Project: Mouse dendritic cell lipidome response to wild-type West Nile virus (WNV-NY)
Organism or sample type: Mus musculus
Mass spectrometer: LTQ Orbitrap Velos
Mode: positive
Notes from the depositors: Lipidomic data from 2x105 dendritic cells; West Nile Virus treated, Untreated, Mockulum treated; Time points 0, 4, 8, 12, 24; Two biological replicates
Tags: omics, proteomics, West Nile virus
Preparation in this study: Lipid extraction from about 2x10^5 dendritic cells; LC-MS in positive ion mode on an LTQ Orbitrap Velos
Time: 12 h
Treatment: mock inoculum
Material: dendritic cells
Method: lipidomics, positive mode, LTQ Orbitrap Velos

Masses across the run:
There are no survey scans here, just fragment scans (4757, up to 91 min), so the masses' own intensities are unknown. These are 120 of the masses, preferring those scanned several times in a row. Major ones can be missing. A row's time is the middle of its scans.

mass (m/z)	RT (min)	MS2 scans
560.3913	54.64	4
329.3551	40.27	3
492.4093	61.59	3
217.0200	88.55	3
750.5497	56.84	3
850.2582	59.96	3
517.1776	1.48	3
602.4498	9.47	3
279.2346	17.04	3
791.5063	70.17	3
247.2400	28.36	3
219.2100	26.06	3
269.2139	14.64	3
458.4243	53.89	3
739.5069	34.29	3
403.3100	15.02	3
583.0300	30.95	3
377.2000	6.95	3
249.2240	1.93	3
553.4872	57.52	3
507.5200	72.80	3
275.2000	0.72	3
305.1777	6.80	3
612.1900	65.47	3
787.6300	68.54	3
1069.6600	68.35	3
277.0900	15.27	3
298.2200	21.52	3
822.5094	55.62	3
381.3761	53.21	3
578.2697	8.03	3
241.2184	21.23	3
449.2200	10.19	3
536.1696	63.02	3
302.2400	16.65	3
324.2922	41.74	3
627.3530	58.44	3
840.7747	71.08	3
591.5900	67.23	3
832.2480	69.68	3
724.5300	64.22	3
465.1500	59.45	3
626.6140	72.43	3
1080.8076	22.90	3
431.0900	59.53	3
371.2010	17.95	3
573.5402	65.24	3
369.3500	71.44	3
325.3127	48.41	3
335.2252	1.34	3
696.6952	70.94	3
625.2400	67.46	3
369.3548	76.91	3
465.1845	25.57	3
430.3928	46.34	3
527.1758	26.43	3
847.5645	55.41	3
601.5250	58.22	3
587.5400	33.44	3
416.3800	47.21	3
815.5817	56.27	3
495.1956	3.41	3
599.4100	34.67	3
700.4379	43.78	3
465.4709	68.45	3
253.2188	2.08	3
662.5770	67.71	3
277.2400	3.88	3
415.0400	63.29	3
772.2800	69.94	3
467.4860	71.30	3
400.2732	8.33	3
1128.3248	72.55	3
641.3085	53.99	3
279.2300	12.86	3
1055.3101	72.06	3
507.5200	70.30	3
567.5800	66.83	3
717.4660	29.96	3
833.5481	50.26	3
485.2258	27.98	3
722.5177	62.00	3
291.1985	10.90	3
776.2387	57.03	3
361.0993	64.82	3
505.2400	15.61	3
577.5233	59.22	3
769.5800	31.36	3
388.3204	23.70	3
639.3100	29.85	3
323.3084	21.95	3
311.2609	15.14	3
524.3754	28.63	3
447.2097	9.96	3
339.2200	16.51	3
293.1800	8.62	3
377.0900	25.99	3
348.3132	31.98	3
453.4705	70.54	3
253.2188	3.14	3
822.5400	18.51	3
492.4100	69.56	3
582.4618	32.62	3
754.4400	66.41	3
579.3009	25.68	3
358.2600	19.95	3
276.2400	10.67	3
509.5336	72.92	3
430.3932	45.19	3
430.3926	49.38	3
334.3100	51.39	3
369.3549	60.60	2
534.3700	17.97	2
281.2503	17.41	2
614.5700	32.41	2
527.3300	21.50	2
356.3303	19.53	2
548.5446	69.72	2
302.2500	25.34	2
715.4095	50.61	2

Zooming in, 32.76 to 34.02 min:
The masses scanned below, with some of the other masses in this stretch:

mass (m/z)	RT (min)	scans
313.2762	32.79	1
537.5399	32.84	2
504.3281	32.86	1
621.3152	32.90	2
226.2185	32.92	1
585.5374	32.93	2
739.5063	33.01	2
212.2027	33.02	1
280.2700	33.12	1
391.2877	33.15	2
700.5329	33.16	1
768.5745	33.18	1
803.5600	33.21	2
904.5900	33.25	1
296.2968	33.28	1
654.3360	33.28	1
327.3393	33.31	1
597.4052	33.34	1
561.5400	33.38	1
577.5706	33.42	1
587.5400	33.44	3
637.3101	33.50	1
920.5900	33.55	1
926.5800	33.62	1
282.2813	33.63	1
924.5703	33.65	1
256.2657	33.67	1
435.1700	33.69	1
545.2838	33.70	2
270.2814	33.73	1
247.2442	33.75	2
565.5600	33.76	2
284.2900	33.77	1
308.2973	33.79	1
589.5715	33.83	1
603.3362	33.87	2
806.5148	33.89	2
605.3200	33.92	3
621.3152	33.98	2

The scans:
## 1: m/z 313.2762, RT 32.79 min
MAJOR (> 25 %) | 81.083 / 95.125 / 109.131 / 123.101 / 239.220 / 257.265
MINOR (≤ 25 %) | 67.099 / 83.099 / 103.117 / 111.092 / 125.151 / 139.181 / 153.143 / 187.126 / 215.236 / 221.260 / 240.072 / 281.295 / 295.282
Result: Ion formula C19H37O3+; adduct and structure open. A better scan would help confirm this. Much of the strong signal is not assigned to this ion.

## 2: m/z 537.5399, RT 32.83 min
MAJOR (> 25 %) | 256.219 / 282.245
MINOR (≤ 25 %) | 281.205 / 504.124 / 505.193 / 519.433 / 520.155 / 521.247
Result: Ion formula probably C34H69N2O2+. A better scan would help confirm this. Confidence 0.82.
Chance of each structure for C34H68N2O2 [M+H]+:
- N-[2-(hexadecanoylamino)ethyl]hexadecanamide, CCCCCCCCCCCCCCCC(=O)NCCNC(=O)CCCCCCCCCCCCCCC: 0.13
- 18-(hexadecanoylamino)octadecanamide, CCCCCCCCCCCCCCCC(=O)NCCCCCCCCCCCCCCCCCC(N)=O: 0.03
- none of these: 0.84
Fragment ions:
- 282.245 C17H32NO2+

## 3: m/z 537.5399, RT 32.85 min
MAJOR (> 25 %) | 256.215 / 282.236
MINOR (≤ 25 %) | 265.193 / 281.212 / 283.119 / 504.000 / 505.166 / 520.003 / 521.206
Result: Ion formula probably C34H69N2O2+. A better scan would help confirm this.

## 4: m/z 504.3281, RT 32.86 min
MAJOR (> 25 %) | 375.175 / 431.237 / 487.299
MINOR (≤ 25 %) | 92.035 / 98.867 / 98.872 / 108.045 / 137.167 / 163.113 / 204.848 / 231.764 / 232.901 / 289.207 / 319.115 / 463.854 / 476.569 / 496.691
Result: Ion formula probably C29H47NO4P+. Confidence 0.59.
Chance of each structure for C29H43O4P [M+NH4]+:
- CC(C)(C)c1cc2c(c(C(C)(C)C)c1)OP(=O)(O)Oc1c(cc(C(C)(C)C)cc1C(C)(C)C)C2: 0.47
- none of these: 0.53
Fragment ions:
- 163.113 C11H15O+
- 375.175 C21H28O4P+
- 431.237 C25H36O4P+ loss of C4H11N

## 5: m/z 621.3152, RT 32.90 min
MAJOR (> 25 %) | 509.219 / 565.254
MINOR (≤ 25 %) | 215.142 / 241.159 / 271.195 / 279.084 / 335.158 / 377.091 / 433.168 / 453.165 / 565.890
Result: Ion C33H51O7P2+, likely [M+H]+ of C33H50O7P2; structure open. A better scan would help confirm this. Confidence 0.89.
Chance of each structure for C33H50O7P2 [M+H]+:
- CC(C)(C)c1ccc(OP2OCC3(CO2)COP(=O)(Oc2ccc(C(C)(C)C)cc2C(C)(C)C)OC3)c(C(C)(C)C)c1: 0.29
- CC(C)(C)c1ccc(OP2(=O)OCC3(CO2)COP(=O)(c2ccc(C(C)(C)C)cc2C(C)(C)C)OC3)c(C(C)(C)C)c1 (in silico): 0.03
- none of these: 0.68
Fragment ions:
- 241.159 C10H26O4P+
- 279.084 C21H11O+
- 565.254 C29H43O7P2+ loss of C4H8

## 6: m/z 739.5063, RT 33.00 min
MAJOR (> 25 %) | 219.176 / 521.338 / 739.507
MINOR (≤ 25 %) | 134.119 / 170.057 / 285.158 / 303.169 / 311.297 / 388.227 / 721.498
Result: Fragments with one fitting formula: 170.057 C6H8N3O3+. Tentative formulas, best first: C42H67N4O7+, score 0.30.

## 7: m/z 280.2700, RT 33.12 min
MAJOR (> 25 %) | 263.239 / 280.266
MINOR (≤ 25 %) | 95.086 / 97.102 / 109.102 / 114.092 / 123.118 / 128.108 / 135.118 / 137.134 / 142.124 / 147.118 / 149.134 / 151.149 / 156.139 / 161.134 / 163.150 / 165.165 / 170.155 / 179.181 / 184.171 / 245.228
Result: Unassigned.

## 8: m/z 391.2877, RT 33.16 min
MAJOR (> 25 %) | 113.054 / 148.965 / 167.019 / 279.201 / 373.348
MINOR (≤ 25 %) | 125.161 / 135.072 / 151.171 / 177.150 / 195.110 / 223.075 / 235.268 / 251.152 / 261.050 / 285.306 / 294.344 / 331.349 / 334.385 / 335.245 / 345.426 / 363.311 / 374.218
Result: Ion formula probably C24H39O4+. Much of the strong signal is not assigned to this ion.

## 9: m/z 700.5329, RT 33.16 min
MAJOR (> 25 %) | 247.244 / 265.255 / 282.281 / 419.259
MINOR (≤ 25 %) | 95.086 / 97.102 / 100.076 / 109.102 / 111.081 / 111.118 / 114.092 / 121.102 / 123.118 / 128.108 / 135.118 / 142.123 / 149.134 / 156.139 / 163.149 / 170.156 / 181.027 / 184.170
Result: Tentative formulas, best first: C39H75NO7P+, score 0.87. Top candidate: [M+H]+ of C39H74NO7P. Assuming C39H75NO7P+: assigned product ions: 419.259 C21H40O6P+, 282.281 C18H36NO+, 265.255 C18H33O+, 247.244 C18H31+, 184.170 C11H22NO+, 181.027 C5H10O5P+, 163.149 C12H19+, 156.139 C9H18NO+, 149.134 C11H17+, 142.123 C8H16NO+, 135.118 C10H15+, 128.108 C7H14NO+, 123.118 C9H15+, 121.102 C9H13+, 114.092 C6H12NO+, 111.118 C8H15+, 111.081 C7H11O+, 109.102 C8H13+, 100.076 C5H10NO+, 97.102 C7H13+, 95.086 C7H11+.

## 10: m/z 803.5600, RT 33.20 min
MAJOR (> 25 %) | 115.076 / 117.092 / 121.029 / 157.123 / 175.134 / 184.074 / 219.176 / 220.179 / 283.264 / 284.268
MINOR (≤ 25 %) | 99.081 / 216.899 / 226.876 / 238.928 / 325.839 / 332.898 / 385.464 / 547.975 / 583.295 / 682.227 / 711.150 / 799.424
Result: Fragments with one fitting formula: 117.092 C6H13O2+, 115.076 C6H11O2+, 99.081 C6H11O+.

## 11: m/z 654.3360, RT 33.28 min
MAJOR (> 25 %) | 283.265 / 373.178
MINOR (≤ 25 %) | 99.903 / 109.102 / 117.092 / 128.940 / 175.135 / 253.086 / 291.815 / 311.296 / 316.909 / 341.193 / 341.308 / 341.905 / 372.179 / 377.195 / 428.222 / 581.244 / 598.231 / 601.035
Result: Fragments with one fitting formula: 117.092 C6H13O2+, 109.102 C8H13+.

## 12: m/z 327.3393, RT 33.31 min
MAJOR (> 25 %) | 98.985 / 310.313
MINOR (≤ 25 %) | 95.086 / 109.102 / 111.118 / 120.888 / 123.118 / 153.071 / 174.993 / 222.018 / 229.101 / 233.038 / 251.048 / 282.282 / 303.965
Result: Ion formula probably C20H43N2O+. A better scan would help confirm this.

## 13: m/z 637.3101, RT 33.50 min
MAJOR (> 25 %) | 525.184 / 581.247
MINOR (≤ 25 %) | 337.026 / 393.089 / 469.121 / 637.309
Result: Neutral losses: C4H8 to 581.247. Tentative formulas, best first: C33H49O10S+, score 0.10.

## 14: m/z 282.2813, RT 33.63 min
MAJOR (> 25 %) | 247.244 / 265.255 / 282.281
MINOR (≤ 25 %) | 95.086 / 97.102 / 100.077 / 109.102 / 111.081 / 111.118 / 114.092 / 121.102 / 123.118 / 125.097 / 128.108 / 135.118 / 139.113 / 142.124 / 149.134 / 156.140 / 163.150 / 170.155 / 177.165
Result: Tentatively the lipid FA 18:1 amide (C18H35NO, [M+H]+). Confidence 0.53.
Fragment ions:
- 95.086 C7H11+
- 97.102 C7H13+
- 100.077 C5H10NO+
- 109.102 C8H13+
- 111.081 C7H11O+
- 111.118 C8H15+
- 114.092 C6H12NO+
- 121.102 C9H13+
- 123.118 C9H15+
- 125.097 C8H13O+
- 128.108 C7H14NO+
- 135.118 C10H15+
- 139.113 C9H15O+
- 142.124 C8H16NO+
- 149.134 C11H17+
- 156.140 C9H18NO+
- 170.155 C10H20NO+
- 247.244 C18H31+ loss of H2O + NH3
- 265.255 C18H33O+ loss of NH3
- 282.281 precursor

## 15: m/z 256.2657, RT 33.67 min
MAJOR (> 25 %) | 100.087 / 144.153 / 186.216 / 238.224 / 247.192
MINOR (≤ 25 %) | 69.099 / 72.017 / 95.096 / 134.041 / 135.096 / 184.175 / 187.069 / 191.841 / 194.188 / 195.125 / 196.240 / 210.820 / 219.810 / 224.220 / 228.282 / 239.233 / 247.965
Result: Ion formula probably C16H34NO+. Much of the strong signal is not assigned to this ion.

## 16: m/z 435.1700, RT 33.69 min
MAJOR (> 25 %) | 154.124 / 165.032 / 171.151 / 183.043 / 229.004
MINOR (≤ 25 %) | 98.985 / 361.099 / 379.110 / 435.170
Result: Fragments with one fitting formula: 171.151 C9H19N2O+, 154.124 C9H16NO+.

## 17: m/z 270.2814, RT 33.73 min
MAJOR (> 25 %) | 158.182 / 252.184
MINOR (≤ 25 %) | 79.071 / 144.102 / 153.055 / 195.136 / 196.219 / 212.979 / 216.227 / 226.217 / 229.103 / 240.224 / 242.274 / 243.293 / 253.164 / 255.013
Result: Ion formula probably C17H36NO+. Much of the strong signal is not assigned to this ion.

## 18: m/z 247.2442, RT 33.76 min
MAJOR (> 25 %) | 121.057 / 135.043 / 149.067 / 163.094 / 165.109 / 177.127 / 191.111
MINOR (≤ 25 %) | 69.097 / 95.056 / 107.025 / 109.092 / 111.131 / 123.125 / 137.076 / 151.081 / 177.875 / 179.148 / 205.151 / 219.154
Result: Ion formula C18H31+; adduct and structure open. A better scan would help confirm this. Much of the strong signal is not assigned to this ion.

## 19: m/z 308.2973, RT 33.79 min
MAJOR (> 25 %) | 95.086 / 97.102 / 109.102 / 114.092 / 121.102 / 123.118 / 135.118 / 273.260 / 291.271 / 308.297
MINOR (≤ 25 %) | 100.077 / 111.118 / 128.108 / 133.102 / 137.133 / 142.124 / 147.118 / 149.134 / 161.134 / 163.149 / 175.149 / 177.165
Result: Likely the lipid FA 20:2 amide (C20H37NO, [M+H]+). Confidence 0.88.
Fragment ions:
- 95.086 C7H11+
- 97.102 C7H13+
- 100.077 C5H10NO+
- 109.102 C8H13+
- 111.118 C8H15+
- 114.092 C6H12NO+
- 121.102 C9H13+
- 123.118 C9H15+
- 128.108 C7H14NO+
- 133.102 C10H13+
- 135.118 C10H15+
- 137.133 C10H17+
- 142.124 C8H16NO+
- 147.118 C11H15+
- 149.134 C11H17+
- 161.134 C12H17+
- 163.149 C12H19+
- 177.165 C13H21+
- 273.260 C20H33+ loss of H2O + NH3
- 291.271 C20H35O+ loss of NH3
- 308.297 precursor

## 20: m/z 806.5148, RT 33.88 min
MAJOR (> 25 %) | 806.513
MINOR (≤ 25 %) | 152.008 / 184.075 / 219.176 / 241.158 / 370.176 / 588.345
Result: Tentatively CC(C)Cc1cc(Cn2c(=O)n(Cc3cc(CC(C)C)c(O)c(C(C)(C)C)c3)c(=O)n(Cc3cc(CC(C)C)c(O)c(C(C)(C)C)c3)c2=O)cc(C(C)(C)C)c1O or a related isomer (C48H69N3O6, [M+Na]+). Confidence 0.51.
Fragment ions:
- 152.008 C3H3N3NaO3+
- 184.075 C10H11NNaO+
- 219.176 C15H23O+
- 241.158 C15H22NaO+
- 370.176 C18H25N3NaO4+
- 588.345 C33H47N3NaO5+
- 806.513 precursor

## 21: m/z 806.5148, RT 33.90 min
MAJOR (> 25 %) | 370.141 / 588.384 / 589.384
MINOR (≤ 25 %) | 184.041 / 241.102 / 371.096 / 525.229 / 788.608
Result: Ion C48H69N3NaO6+, likely [M+Na]+ of C48H69N3O6; structure open. A better scan would help confirm this. Confidence 0.75.
Fragment ions:
- 589.384 C40H49N2O2+

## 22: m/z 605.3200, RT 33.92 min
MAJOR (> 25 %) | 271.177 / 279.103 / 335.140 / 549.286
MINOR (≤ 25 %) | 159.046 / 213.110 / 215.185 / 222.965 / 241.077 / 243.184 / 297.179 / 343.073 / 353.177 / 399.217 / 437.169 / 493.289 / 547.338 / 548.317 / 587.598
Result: Ion formula C33H51O6P2+; adduct and structure open. A better scan would help confirm this.

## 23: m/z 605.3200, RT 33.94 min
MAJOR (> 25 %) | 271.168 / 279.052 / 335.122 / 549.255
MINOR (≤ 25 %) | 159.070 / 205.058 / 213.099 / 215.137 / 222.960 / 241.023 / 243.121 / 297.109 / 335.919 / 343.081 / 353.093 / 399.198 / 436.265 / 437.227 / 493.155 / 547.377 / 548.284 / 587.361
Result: Ion formula C33H51O6P2+; adduct and structure open. A better scan would help confirm this.

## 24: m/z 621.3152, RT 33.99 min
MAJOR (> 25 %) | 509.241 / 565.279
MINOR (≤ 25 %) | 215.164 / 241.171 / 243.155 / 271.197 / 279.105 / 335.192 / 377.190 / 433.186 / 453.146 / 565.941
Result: Ion formula C33H51O7P2+; adduct and structure open. A better scan would help confirm this.

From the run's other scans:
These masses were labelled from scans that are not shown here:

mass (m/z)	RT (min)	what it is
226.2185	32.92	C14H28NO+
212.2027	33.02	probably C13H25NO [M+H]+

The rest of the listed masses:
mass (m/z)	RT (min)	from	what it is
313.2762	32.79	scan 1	probably C19H37O3+ (the spectrum may be mixed)
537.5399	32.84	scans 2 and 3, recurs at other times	tentatively C34H69N2O2+ (perhaps background, or a peak's tail)
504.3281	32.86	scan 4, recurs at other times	tentatively C29H47NO4P+ (perhaps background, or a peak's tail)
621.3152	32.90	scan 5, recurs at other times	probably C33H50O7P2 [M+H]+ (perhaps background, or a peak's tail)
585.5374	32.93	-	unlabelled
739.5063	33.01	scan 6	unlabelled
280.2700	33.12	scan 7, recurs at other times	unlabelled (perhaps background, or a peak's tail)
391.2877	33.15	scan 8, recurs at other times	tentatively C24H39O4+ (the spectrum may be mixed) (perhaps background, or a peak's tail)
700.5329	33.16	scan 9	unlabelled
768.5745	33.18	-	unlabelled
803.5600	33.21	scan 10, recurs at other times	unlabelled (perhaps background, or a peak's tail)
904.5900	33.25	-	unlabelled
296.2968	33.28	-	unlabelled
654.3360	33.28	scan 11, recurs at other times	unlabelled (perhaps background, or a peak's tail)
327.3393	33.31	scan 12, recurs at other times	tentatively C20H43N2O+ (perhaps background, or a peak's tail)
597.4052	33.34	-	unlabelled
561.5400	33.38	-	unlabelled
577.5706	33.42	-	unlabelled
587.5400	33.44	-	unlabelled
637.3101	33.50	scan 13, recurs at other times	unlabelled (perhaps background, or a peak's tail)
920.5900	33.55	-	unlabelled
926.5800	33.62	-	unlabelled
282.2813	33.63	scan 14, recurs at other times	tentatively FA 18:1 amide, C18H35NO [M+H]+, usually a lab contaminant (perhaps background, or a peak's tail)
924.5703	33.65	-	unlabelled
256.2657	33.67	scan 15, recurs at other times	tentatively C16H34NO+ (the spectrum may be mixed) (perhaps background, or a peak's tail)
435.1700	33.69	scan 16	unlabelled
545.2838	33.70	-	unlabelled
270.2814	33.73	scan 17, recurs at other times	tentatively C17H36NO+ (the spectrum may be mixed) (perhaps background, or a peak's tail)
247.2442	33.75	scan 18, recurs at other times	probably C18H31+ (the spectrum may be mixed) (perhaps background, or a peak's tail)
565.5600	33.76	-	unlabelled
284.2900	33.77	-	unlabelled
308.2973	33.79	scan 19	likely FA 20:2 amide, C20H37NO [M+H]+
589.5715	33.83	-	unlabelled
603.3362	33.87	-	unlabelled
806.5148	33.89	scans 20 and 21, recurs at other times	tentatively CC(C)Cc1cc(Cn2c(=O)n(Cc3cc(CC(C)C)c(O)c(C(C)(C)C)c3)c(=O)n(Cc3cc(CC(C)C)c(O)c(C(C)(C)C)c3)c2=O)cc(C(C)(C)C)c1O or an isomer, C48H69N3O6 [M+Na]+, usually a lab contaminant (perhaps background, or a peak's tail)
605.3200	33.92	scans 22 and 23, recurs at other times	probably C33H51O6P2+ (perhaps background, or a peak's tail)
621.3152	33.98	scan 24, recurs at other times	probably C33H51O7P2+ (perhaps background, or a peak's tail)